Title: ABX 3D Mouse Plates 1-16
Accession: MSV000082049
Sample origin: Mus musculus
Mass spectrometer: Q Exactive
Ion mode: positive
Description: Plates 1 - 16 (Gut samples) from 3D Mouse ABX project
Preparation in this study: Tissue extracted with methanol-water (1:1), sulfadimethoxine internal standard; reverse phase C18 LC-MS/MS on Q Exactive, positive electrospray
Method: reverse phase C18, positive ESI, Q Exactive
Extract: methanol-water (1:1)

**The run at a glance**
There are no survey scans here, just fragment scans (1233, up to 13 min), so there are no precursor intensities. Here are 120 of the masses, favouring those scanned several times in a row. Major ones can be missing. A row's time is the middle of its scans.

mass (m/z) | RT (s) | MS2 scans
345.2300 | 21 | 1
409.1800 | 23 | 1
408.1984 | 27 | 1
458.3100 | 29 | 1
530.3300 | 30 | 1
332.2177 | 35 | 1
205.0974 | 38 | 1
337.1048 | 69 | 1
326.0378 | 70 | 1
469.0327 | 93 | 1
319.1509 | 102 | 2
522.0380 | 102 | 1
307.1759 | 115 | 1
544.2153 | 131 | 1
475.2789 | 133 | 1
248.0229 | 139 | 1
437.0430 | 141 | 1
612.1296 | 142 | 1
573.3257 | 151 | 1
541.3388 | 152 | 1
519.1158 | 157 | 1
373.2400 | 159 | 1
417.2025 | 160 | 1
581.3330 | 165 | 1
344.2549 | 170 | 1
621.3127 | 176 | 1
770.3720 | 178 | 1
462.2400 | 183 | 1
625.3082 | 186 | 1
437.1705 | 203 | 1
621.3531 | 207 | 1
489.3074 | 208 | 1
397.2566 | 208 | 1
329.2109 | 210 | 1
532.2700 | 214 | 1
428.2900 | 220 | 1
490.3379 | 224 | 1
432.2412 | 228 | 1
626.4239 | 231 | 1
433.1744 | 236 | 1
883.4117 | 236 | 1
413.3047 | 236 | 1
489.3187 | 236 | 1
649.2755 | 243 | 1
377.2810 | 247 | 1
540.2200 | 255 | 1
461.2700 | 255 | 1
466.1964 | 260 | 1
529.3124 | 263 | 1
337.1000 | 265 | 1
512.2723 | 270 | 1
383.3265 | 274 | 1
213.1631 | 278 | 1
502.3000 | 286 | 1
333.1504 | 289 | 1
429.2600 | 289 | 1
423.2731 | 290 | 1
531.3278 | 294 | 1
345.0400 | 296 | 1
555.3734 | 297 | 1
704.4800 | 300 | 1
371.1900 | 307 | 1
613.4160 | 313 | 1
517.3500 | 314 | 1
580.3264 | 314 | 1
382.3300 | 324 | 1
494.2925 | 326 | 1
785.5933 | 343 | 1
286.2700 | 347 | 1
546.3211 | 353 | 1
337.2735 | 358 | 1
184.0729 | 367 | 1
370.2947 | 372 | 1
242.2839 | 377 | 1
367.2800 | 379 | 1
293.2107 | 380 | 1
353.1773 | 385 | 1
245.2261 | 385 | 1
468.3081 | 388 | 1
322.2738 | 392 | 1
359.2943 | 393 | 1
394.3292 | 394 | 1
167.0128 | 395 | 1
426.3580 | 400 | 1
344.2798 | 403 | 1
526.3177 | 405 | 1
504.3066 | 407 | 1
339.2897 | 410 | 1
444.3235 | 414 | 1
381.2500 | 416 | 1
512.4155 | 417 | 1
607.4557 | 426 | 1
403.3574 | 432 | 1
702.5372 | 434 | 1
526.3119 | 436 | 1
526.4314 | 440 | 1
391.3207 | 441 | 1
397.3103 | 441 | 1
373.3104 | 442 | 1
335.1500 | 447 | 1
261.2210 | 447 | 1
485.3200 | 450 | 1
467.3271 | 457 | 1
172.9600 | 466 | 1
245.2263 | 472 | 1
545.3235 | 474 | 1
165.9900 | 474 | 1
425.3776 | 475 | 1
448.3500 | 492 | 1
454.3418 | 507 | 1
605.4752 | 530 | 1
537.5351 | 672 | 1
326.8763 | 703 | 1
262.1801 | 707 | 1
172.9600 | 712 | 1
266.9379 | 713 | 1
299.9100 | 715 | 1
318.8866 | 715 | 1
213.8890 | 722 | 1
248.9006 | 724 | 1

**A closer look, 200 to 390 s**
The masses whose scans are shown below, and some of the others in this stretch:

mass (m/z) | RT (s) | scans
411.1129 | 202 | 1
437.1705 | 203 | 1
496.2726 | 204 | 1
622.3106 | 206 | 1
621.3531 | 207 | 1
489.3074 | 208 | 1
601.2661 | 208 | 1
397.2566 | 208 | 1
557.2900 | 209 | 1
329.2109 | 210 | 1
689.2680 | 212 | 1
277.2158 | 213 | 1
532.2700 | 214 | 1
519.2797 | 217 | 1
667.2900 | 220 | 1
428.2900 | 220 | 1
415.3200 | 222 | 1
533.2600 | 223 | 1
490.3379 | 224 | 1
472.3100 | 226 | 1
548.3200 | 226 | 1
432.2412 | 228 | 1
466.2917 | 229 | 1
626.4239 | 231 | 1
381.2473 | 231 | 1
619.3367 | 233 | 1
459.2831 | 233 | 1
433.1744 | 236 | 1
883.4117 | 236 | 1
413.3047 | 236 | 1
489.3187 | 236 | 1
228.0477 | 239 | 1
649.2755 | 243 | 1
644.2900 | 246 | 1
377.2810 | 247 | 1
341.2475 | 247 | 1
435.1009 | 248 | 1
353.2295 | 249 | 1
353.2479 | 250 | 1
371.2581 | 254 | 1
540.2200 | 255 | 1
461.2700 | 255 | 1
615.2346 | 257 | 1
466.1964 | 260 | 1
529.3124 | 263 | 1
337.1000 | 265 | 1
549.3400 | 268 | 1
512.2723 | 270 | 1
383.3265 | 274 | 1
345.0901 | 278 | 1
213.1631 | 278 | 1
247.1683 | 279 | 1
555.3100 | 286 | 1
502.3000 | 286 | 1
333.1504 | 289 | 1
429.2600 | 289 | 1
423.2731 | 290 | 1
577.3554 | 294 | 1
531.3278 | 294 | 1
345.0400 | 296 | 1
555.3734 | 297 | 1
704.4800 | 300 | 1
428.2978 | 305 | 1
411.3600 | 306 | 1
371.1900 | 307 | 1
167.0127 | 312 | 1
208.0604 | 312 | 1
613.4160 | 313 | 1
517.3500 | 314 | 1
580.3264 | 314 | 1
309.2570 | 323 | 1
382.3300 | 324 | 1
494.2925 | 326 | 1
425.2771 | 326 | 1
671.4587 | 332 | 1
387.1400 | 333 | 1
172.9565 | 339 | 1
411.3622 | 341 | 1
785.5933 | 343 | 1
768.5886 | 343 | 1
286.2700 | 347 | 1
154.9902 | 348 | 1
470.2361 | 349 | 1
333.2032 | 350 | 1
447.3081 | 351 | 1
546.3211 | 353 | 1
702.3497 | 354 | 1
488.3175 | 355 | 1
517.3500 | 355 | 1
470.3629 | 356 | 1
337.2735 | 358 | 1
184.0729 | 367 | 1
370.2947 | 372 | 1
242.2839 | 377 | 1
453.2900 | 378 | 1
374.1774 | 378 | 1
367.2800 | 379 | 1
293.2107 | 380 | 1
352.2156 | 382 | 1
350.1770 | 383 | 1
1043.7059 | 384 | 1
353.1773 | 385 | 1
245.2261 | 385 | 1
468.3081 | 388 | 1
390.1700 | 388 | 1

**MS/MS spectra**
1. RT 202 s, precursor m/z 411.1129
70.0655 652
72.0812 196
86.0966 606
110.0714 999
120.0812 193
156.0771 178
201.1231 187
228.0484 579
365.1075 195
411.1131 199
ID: Losses from the precursor: CH2O2 to 365.1075. Fragments with one fitting formula: 120.0812 C8H10N+, 110.0714 C5H8N3+, 86.0966 C5H12N+, 72.0812 C4H10N+, 70.0655 C4H8N+. Possible markers: 120.0812 (phenylalanine immonium), 110.0714 (histidine immonium), 86.0966 (leucine or isoleucine immonium). Tentative formulas, best first: C20H19N4O4S+ 0.15.

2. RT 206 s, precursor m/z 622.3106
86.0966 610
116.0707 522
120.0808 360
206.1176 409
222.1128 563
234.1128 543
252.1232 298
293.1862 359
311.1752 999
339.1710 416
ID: Fragments with one fitting formula: 120.0808 C8H10N+, 116.0707 C5H10NO2+, 86.0966 C5H12N+. Possible markers: 120.0808 (phenylalanine immonium), 86.0966 (leucine or isoleucine immonium).

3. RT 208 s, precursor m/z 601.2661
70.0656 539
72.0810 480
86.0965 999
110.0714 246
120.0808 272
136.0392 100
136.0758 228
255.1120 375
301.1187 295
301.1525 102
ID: Fragments with one fitting formula: 136.0758 C8H10NO+, 120.0808 C8H10N+, 110.0714 C5H8N3+, 86.0965 C5H12N+, 72.0810 C4H10N+, 70.0656 C4H8N+. Possible markers: 136.0758 (tyrosine immonium), 120.0808 (phenylalanine immonium), 110.0714 (histidine immonium).

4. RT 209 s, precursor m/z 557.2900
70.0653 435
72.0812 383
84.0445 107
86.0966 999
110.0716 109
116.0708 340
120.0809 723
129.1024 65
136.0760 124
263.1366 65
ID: Fragments with one fitting formula: 136.0760 C8H10NO+, 129.1024 C6H13N2O+, 120.0809 C8H10N+, 116.0708 C5H10NO2+, 86.0966 C5H12N+, 84.0445 C4H6NO+, 72.0812 C4H10N+, 70.0653 C4H8N+. Possible markers: 120.0809 (phenylalanine immonium), 86.0966 (leucine or isoleucine immonium), 70.0653 (proline immonium). Tentative formulas, best first: C27H45N2O8S+ 0.08.

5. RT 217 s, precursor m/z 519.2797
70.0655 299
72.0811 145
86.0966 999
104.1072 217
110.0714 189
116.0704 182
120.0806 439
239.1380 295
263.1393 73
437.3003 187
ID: C26H39N4O7+; most likely C26H38N4O7 as [M+H]+. No structure assigned.
Assigned peaks:
- 263.1393: C14H19N2O3+
- 120.0806: C8H10N+
- 116.0704: C5H10NO2+
- 110.0714: C5H8N3+
- 104.1072: C5H14NO+
- 86.0966: C5H12N+
- 72.0811: C4H10N+
- 70.0655: C4H8N+
Candidates for C26H38N4O7 [M+H]+, with the chance of each:
- CCC(C)C(NC(=O)C(NC(C)=O)C(C)O)C(=O)NC(Cc1ccccc1)C(=O)N1CCCC1C(=O)O (in silico), p=0.12
- other, p=0.88

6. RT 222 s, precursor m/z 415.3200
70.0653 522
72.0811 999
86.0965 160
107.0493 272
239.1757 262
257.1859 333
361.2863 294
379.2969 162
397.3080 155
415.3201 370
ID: Fragments with one fitting formula: 107.0493 C7H7O+, 86.0965 C5H12N+, 72.0811 C4H10N+, 70.0653 C4H8N+. Possible markers: 86.0965 (leucine or isoleucine immonium), 70.0653 (proline immonium).

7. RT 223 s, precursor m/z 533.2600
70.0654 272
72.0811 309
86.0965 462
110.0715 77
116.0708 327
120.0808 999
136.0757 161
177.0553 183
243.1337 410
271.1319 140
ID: Fragments with one fitting formula: 136.0757 C8H10NO+, 120.0808 C8H10N+, 116.0708 C5H10NO2+, 110.0715 C5H8N3+, 86.0965 C5H12N+, 72.0811 C4H10N+, 70.0654 C4H8N+. Possible markers: 136.0757 (tyrosine immonium), 120.0808 (phenylalanine immonium), 86.0965 (leucine or isoleucine immonium). Tentative formulas, best first: C26H37N4O8+ 0.11.

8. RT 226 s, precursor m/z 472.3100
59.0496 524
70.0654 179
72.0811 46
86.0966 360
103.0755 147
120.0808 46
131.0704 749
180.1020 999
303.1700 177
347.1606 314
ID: Fragments with one fitting formula: 131.0704 C6H11O3+, 103.0755 C5H11O2+, 86.0966 C5H12N+, 70.0654 C4H8N+, 59.0496 C3H7O+. Possible markers: 86.0966 (leucine or isoleucine immonium), 70.0654 (proline immonium).

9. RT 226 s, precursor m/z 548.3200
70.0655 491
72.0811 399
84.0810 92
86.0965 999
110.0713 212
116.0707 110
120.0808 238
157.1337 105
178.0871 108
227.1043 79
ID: Fragments with one fitting formula: 157.1337 C8H17N2O+, 120.0808 C8H10N+, 116.0707 C5H10NO2+, 110.0713 C5H8N3+, 86.0965 C5H12N+, 84.0810 C5H10N+, 72.0811 C4H10N+, 70.0655 C4H8N+. Possible markers: 120.0808 (phenylalanine immonium), 110.0713 (histidine immonium), 86.0965 (leucine or isoleucine immonium).

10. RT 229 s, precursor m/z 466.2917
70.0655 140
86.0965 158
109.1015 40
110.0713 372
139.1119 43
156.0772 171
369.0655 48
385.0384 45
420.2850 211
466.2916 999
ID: Tentative formulas, best first: C24H40N3O6+ 0.68. If right, neutral C24H39N3O6, [M+H]+. Assuming C24H40N3O6+: fragments: 420.2850 C23H38N3O4+, 156.0772 C6H10N3O2+, 139.1119 C9H15O+, 110.0713 C5H8N3+, 109.1015 C8H13+, 86.0965 C5H12N+, 70.0655 C4H8N+.

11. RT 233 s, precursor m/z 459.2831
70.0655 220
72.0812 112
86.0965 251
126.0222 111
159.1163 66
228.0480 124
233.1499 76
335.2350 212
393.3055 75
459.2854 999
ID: Fragments with one fitting formula: 159.1163 C12H15+, 86.0965 C5H12N+, 72.0812 C4H10N+, 70.0655 C4H8N+. Possible markers: 86.0965 (leucine or isoleucine immonium), 70.0655 (proline immonium).

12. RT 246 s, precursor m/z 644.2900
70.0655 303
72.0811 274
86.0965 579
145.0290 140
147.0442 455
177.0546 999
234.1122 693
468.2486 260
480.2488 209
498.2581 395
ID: Fragments with one fitting formula: 86.0965 C5H12N+, 72.0811 C4H10N+, 70.0655 C4H8N+. Possible markers: 86.0965 (leucine or isoleucine immonium), 70.0655 (proline immonium).

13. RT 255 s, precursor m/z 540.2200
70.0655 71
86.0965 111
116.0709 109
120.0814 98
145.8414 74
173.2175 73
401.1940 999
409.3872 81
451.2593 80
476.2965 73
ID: Fragments with one fitting formula: 120.0814 C8H10N+, 116.0709 C5H10NO2+, 86.0965 C5H12N+, 70.0655 C4H8N+. Tentative formulas, best first: C33H34NO4S+ 0.13; C25H38N3O6S2+ 0.08.

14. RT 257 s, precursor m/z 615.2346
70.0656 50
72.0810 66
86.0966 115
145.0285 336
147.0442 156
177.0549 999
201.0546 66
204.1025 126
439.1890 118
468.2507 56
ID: Ion formula probably C34H35N2O9+.
Assigned peaks:
- 204.1025: C12H14NO2+
- 201.0546: C12H9O3+
- 177.0549: C10H9O3+
- 147.0442: C9H7O2+
- 145.0285: C9H5O2+
- 86.0966: C5H12N+
- 72.0810: C4H10N+
- 70.0656: C4H8N+

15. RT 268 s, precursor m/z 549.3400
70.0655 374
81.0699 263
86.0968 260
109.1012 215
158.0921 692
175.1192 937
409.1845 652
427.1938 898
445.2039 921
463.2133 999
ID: Fragments with one fitting formula: 158.0921 C6H12N3O2+, 109.1012 C8H13+, 86.0968 C5H12N+, 81.0699 C6H9+, 70.0655 C4H8N+. Possible markers: 86.0968 (leucine or isoleucine immonium), 70.0655 (proline immonium).

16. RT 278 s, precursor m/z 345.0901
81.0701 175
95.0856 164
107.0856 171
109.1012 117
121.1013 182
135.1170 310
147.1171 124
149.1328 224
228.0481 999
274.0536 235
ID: C17H17N2O4S+; most likely C17H16N2O4S as [M+H]+. No structure assigned.
Assigned peaks:
- 274.0536: C14H12NO3S+ (C3H5NO lost)
- 228.0481: C13H10NOS+
- 121.1013: C9H13+
- 107.0856: C8H11+
- 95.0856: C7H11+
- 81.0701: C6H9+

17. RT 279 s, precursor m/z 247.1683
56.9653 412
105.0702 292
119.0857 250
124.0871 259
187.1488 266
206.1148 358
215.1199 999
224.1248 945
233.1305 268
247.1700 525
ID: The ion is C16H23O2+.

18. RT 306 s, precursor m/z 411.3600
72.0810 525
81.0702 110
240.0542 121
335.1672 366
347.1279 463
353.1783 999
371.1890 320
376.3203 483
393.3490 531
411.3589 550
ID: Losses from the precursor: H2O to 393.3490. Fragments with one fitting formula: 81.0702 C6H9+, 72.0810 C4H10N+.

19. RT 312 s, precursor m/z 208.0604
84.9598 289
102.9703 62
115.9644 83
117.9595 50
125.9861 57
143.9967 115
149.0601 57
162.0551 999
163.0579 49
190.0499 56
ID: Ion formula probably C10H10NO4+. The call may need more than this one scan.
Assigned peaks:
- 190.0499: C10H8NO3+ (H2O lost)
- 162.0551: C9H8NO2+ (CH2O2 lost)
- 149.0601: C9H9O2+ (CHNO2 lost)

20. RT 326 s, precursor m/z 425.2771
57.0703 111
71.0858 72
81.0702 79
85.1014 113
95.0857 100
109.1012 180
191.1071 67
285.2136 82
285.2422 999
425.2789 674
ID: [M+K]+ of C21H42N2O4; a weak lead is 3-hydroxyhexadecanoyl ornithine, CCCCCCCCCCCCCC(O)CC(=O)NC(CCCN)C(=O)O or something close to it. This ion alone may not settle the call.
Assigned peaks:
- 425.2789: C21H42KN2O4+ precursor
- 285.2422: C17H33O3+
- 191.1071: C12H15O2+
- 109.1012: C8H13+
- 95.0857: C7H11+
- 85.1014: C6H13+
- 81.0702: C6H9+
- 71.0858: C5H11+
- 57.0703: C4H9+

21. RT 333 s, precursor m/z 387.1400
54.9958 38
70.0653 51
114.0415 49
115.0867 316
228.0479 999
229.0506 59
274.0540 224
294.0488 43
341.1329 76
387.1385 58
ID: Fragments with one fitting formula: 115.0867 C5H11N2O+, 70.0653 C4H8N+.

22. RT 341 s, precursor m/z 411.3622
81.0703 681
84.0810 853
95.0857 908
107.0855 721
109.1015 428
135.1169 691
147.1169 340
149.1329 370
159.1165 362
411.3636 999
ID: Fragments with one fitting formula: 159.1165 C12H15+, 149.1329 C11H17+, 147.1169 C11H15+, 135.1169 C10H15+, 109.1015 C8H13+, 107.0855 C8H11+, 95.0857 C7H11+, 84.0810 C5H10N+, 81.0703 C6H9+. Possible markers: 84.0810 (lysine or pipecolate immonium).

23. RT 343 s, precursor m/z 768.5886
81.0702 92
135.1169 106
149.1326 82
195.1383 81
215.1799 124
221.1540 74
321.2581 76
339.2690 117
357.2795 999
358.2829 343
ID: Ion formula probably C48H79O7+. The selected precursor is its M+1 isotope peak.

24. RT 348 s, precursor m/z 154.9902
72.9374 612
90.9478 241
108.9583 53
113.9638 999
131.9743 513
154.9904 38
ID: Reads as inorganic or metal-containing ion.

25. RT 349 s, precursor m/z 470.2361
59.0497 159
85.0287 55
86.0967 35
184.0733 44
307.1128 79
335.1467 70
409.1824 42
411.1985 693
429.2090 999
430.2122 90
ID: Tentative formulas, best first: C21H37NNaO9+ 0.51. If right, neutral C21H37NO9, [M+Na]+. Assuming C21H37NNaO9+: assigned product ions: 429.2090 C19H34NaO9+, 411.1985 C19H32NaO8+, 409.1824 C19H30NaO8+, 335.1467 C16H24NaO6+, 85.0287 C4H5O2+, 59.0497 C3H7O+.

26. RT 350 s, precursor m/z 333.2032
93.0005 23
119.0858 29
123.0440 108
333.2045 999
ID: Ion formula probably C18H30NaO4+.
Assigned peaks:
- 333.2045: C18H30NaO4+ precursor
- 123.0440: C7H7O2+
- 119.0858: C9H11+
Candidates for C18H30O4 [M+Na]+, with the chance of each:
- 10-(2-methylprop-2-enoyloxy)decyl 2-methylprop-2-enoate, C=C(C)C(=O)OCCCCCCCCCCOC(=O)C(=C)C, p=0.23
- other, p=0.77

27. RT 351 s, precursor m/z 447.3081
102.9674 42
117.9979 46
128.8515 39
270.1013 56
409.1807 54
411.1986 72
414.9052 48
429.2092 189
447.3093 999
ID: Ion formula probably C25H44NaO5+. This ion alone may not settle the call.

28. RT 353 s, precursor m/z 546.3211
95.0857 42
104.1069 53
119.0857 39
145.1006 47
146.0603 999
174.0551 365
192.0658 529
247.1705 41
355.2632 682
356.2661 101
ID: Ion formula probably C34H44NO5+. This ion alone may not settle the call.
Assigned peaks:
- 355.2632: C24H35O2+
- 247.1705: C16H23O2+
- 192.0658: C10H10NO3+
- 174.0551: C10H8NO2+
- 146.0603: C9H8NO+
- 145.1006: C11H13+
- 104.1069: C5H14NO+
- 95.0857: C7H11+

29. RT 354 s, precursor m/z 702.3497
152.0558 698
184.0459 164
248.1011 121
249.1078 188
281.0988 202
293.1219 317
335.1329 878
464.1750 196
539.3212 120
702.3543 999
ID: C33H53N5NaO8S+; most likely C33H53N5O8S as [M+Na]+. No structure assigned.
Assigned peaks:
- 702.3543: C33H53N5NaO8S+ precursor
- 249.1078: C9H17N2O6+
- 248.1011: C10H15N3NaO3+
- 152.0558: C4H10NO5+

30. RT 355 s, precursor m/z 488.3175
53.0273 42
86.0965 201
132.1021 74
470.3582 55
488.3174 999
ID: [M+Na]+ of C27H47NO3S; a weak lead is CSCCNC(=O)CCC(C)C1CCC2C3CCC4CC(O)CCC4(C)C3CC(O)C12C or something close to it. Likely class: Steroids and steroid derivatives. This ion alone may not settle the call.
Assigned peaks:
- 488.3174: C27H47NNaO3S+ precursor
- 132.1021: C6H14NO2+
- 86.0965: C5H12N+

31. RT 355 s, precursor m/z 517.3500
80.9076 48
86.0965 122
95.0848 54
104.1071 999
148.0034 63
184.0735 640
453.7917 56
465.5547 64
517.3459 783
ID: Fragments with one fitting formula: 104.1071 C5H14NO+, 95.0848 C7H11+, 86.0965 C5H12N+. Possible markers: 104.1071 (choline).

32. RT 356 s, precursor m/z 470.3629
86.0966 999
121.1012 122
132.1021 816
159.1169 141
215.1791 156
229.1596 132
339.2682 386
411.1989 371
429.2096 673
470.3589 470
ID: [M+H-2H2O]+ of C30H51NO5; a weak lead is leucinodeoxycholic acid, CC(C)CC(NC(=O)CCC(C)C1CCC2C3CCC4CC(O)CCC4(C)C3CC(O)C12C)C(=O)O or something close to it. Likely class: Steroids and steroid derivatives.
Assigned peaks:
- 470.3589: C30H48NO3+ precursor
- 339.2682: C24H35O+
- 229.1596: C16H21O+
- 215.1791: C16H23+
- 159.1169: C12H15+
- 132.1021: C6H14NO2+
- 121.1012: C9H13+
- 86.0966: C5H12N+

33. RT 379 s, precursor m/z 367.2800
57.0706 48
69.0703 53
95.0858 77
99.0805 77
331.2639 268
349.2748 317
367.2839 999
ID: Fragments with one fitting formula: 99.0805 C6H11O+, 95.0858 C7H11+, 69.0703 C5H9+, 57.0706 C4H9+.

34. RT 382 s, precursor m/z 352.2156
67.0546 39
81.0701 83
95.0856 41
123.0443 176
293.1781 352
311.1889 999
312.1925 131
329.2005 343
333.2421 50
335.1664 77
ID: Fragments with one fitting formula: 123.0443 C7H7O2+, 81.0701 C6H9+.

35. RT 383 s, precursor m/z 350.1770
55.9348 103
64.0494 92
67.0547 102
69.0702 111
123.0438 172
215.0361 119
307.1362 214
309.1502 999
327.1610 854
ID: Fragments with one fitting formula: 69.0702 C5H9+, 67.0547 C5H7+.

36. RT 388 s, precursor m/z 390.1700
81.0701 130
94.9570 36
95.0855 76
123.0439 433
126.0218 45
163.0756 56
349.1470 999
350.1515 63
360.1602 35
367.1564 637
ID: Fragments with one fitting formula: 95.0855 C7H11+, 81.0701 C6H9+.

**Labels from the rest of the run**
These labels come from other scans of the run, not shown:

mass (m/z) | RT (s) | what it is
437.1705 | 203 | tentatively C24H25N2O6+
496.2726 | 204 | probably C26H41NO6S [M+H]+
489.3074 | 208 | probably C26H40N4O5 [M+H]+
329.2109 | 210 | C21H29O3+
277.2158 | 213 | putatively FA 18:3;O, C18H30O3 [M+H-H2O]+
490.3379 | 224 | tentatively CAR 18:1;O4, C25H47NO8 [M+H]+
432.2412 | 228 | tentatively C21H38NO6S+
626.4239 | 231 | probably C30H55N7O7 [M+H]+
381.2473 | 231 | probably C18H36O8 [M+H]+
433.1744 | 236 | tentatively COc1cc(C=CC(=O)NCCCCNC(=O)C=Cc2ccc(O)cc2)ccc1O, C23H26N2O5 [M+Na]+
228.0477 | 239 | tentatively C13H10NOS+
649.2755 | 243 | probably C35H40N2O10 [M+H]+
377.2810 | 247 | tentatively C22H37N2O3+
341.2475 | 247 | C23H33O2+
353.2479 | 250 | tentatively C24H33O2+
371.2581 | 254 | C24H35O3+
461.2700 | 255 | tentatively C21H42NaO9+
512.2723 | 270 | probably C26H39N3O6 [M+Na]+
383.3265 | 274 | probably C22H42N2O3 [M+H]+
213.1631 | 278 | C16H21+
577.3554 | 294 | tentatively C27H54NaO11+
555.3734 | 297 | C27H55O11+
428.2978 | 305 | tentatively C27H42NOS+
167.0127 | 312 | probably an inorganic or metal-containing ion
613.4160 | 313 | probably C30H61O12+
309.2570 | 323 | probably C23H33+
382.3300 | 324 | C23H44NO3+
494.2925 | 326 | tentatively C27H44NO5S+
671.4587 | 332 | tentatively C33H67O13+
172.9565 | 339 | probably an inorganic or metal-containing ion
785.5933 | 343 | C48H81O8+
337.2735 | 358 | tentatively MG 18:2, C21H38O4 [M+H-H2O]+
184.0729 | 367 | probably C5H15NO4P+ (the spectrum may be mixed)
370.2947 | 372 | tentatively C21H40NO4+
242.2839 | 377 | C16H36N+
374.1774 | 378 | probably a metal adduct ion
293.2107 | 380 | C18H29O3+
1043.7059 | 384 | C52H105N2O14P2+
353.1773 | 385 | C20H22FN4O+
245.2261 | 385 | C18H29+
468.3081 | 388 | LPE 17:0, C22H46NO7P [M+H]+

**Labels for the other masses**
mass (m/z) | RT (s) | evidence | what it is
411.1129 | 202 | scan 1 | unlabelled
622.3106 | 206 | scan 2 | unlabelled
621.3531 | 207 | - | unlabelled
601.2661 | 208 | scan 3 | unlabelled
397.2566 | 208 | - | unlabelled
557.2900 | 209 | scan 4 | unlabelled
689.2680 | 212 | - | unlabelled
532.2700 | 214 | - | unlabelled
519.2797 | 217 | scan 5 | probably C26H38N4O7 [M+H]+
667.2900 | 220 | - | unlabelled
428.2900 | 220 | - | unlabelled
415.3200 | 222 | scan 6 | unlabelled
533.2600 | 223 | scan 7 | unlabelled
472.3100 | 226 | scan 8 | unlabelled
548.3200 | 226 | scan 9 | unlabelled
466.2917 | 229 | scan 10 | unlabelled
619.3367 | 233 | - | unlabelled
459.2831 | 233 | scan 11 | unlabelled
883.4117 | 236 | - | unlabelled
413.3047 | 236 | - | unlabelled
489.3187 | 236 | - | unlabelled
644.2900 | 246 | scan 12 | unlabelled
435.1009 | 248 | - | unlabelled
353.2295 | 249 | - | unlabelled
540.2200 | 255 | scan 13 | unlabelled
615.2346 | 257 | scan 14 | tentatively C34H35N2O9+
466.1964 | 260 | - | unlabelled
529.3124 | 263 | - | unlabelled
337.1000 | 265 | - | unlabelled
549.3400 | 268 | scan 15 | unlabelled
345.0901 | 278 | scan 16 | probably C17H16N2O4S [M+H]+
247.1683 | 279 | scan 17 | probably C16H23O2+
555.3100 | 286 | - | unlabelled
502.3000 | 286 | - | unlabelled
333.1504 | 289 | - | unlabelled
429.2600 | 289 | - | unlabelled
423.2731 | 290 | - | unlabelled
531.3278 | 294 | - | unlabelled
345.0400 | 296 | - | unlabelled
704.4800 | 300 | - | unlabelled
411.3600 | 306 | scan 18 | unlabelled
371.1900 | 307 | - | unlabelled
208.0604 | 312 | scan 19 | tentatively C10H10NO4+
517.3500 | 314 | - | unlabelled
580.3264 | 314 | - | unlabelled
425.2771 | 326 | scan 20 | tentatively 3-hydroxyhexadecanoyl ornithine or an isomer, C21H42N2O4 [M+K]+
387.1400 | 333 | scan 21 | unlabelled
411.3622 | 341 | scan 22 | unlabelled
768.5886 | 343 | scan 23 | perhaps an isotope peak of C48H79O7+
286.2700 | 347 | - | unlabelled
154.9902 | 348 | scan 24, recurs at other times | probably an inorganic or metal-containing ion (perhaps background, or a peak's tail)
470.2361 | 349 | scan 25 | unlabelled
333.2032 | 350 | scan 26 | tentatively C18H30NaO4+
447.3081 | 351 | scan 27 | tentatively C25H44NaO5+
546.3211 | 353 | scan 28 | tentatively C34H44NO5+
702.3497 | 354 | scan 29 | probably C33H53N5O8S [M+Na]+
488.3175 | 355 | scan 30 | tentatively CSCCNC(=O)CCC(C)C1CCC2C3CCC4CC(O)CCC4(C)C3CC(O)C12C or an isomer, C27H47NO3S [M+Na]+
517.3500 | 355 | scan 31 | unlabelled
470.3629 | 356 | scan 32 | tentatively leucinodeoxycholic acid or an isomer, C30H51NO5 [M+H-2H2O]+
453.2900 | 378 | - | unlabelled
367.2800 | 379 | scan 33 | unlabelled
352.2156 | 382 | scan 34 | unlabelled
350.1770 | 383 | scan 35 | unlabelled
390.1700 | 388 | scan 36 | unlabelled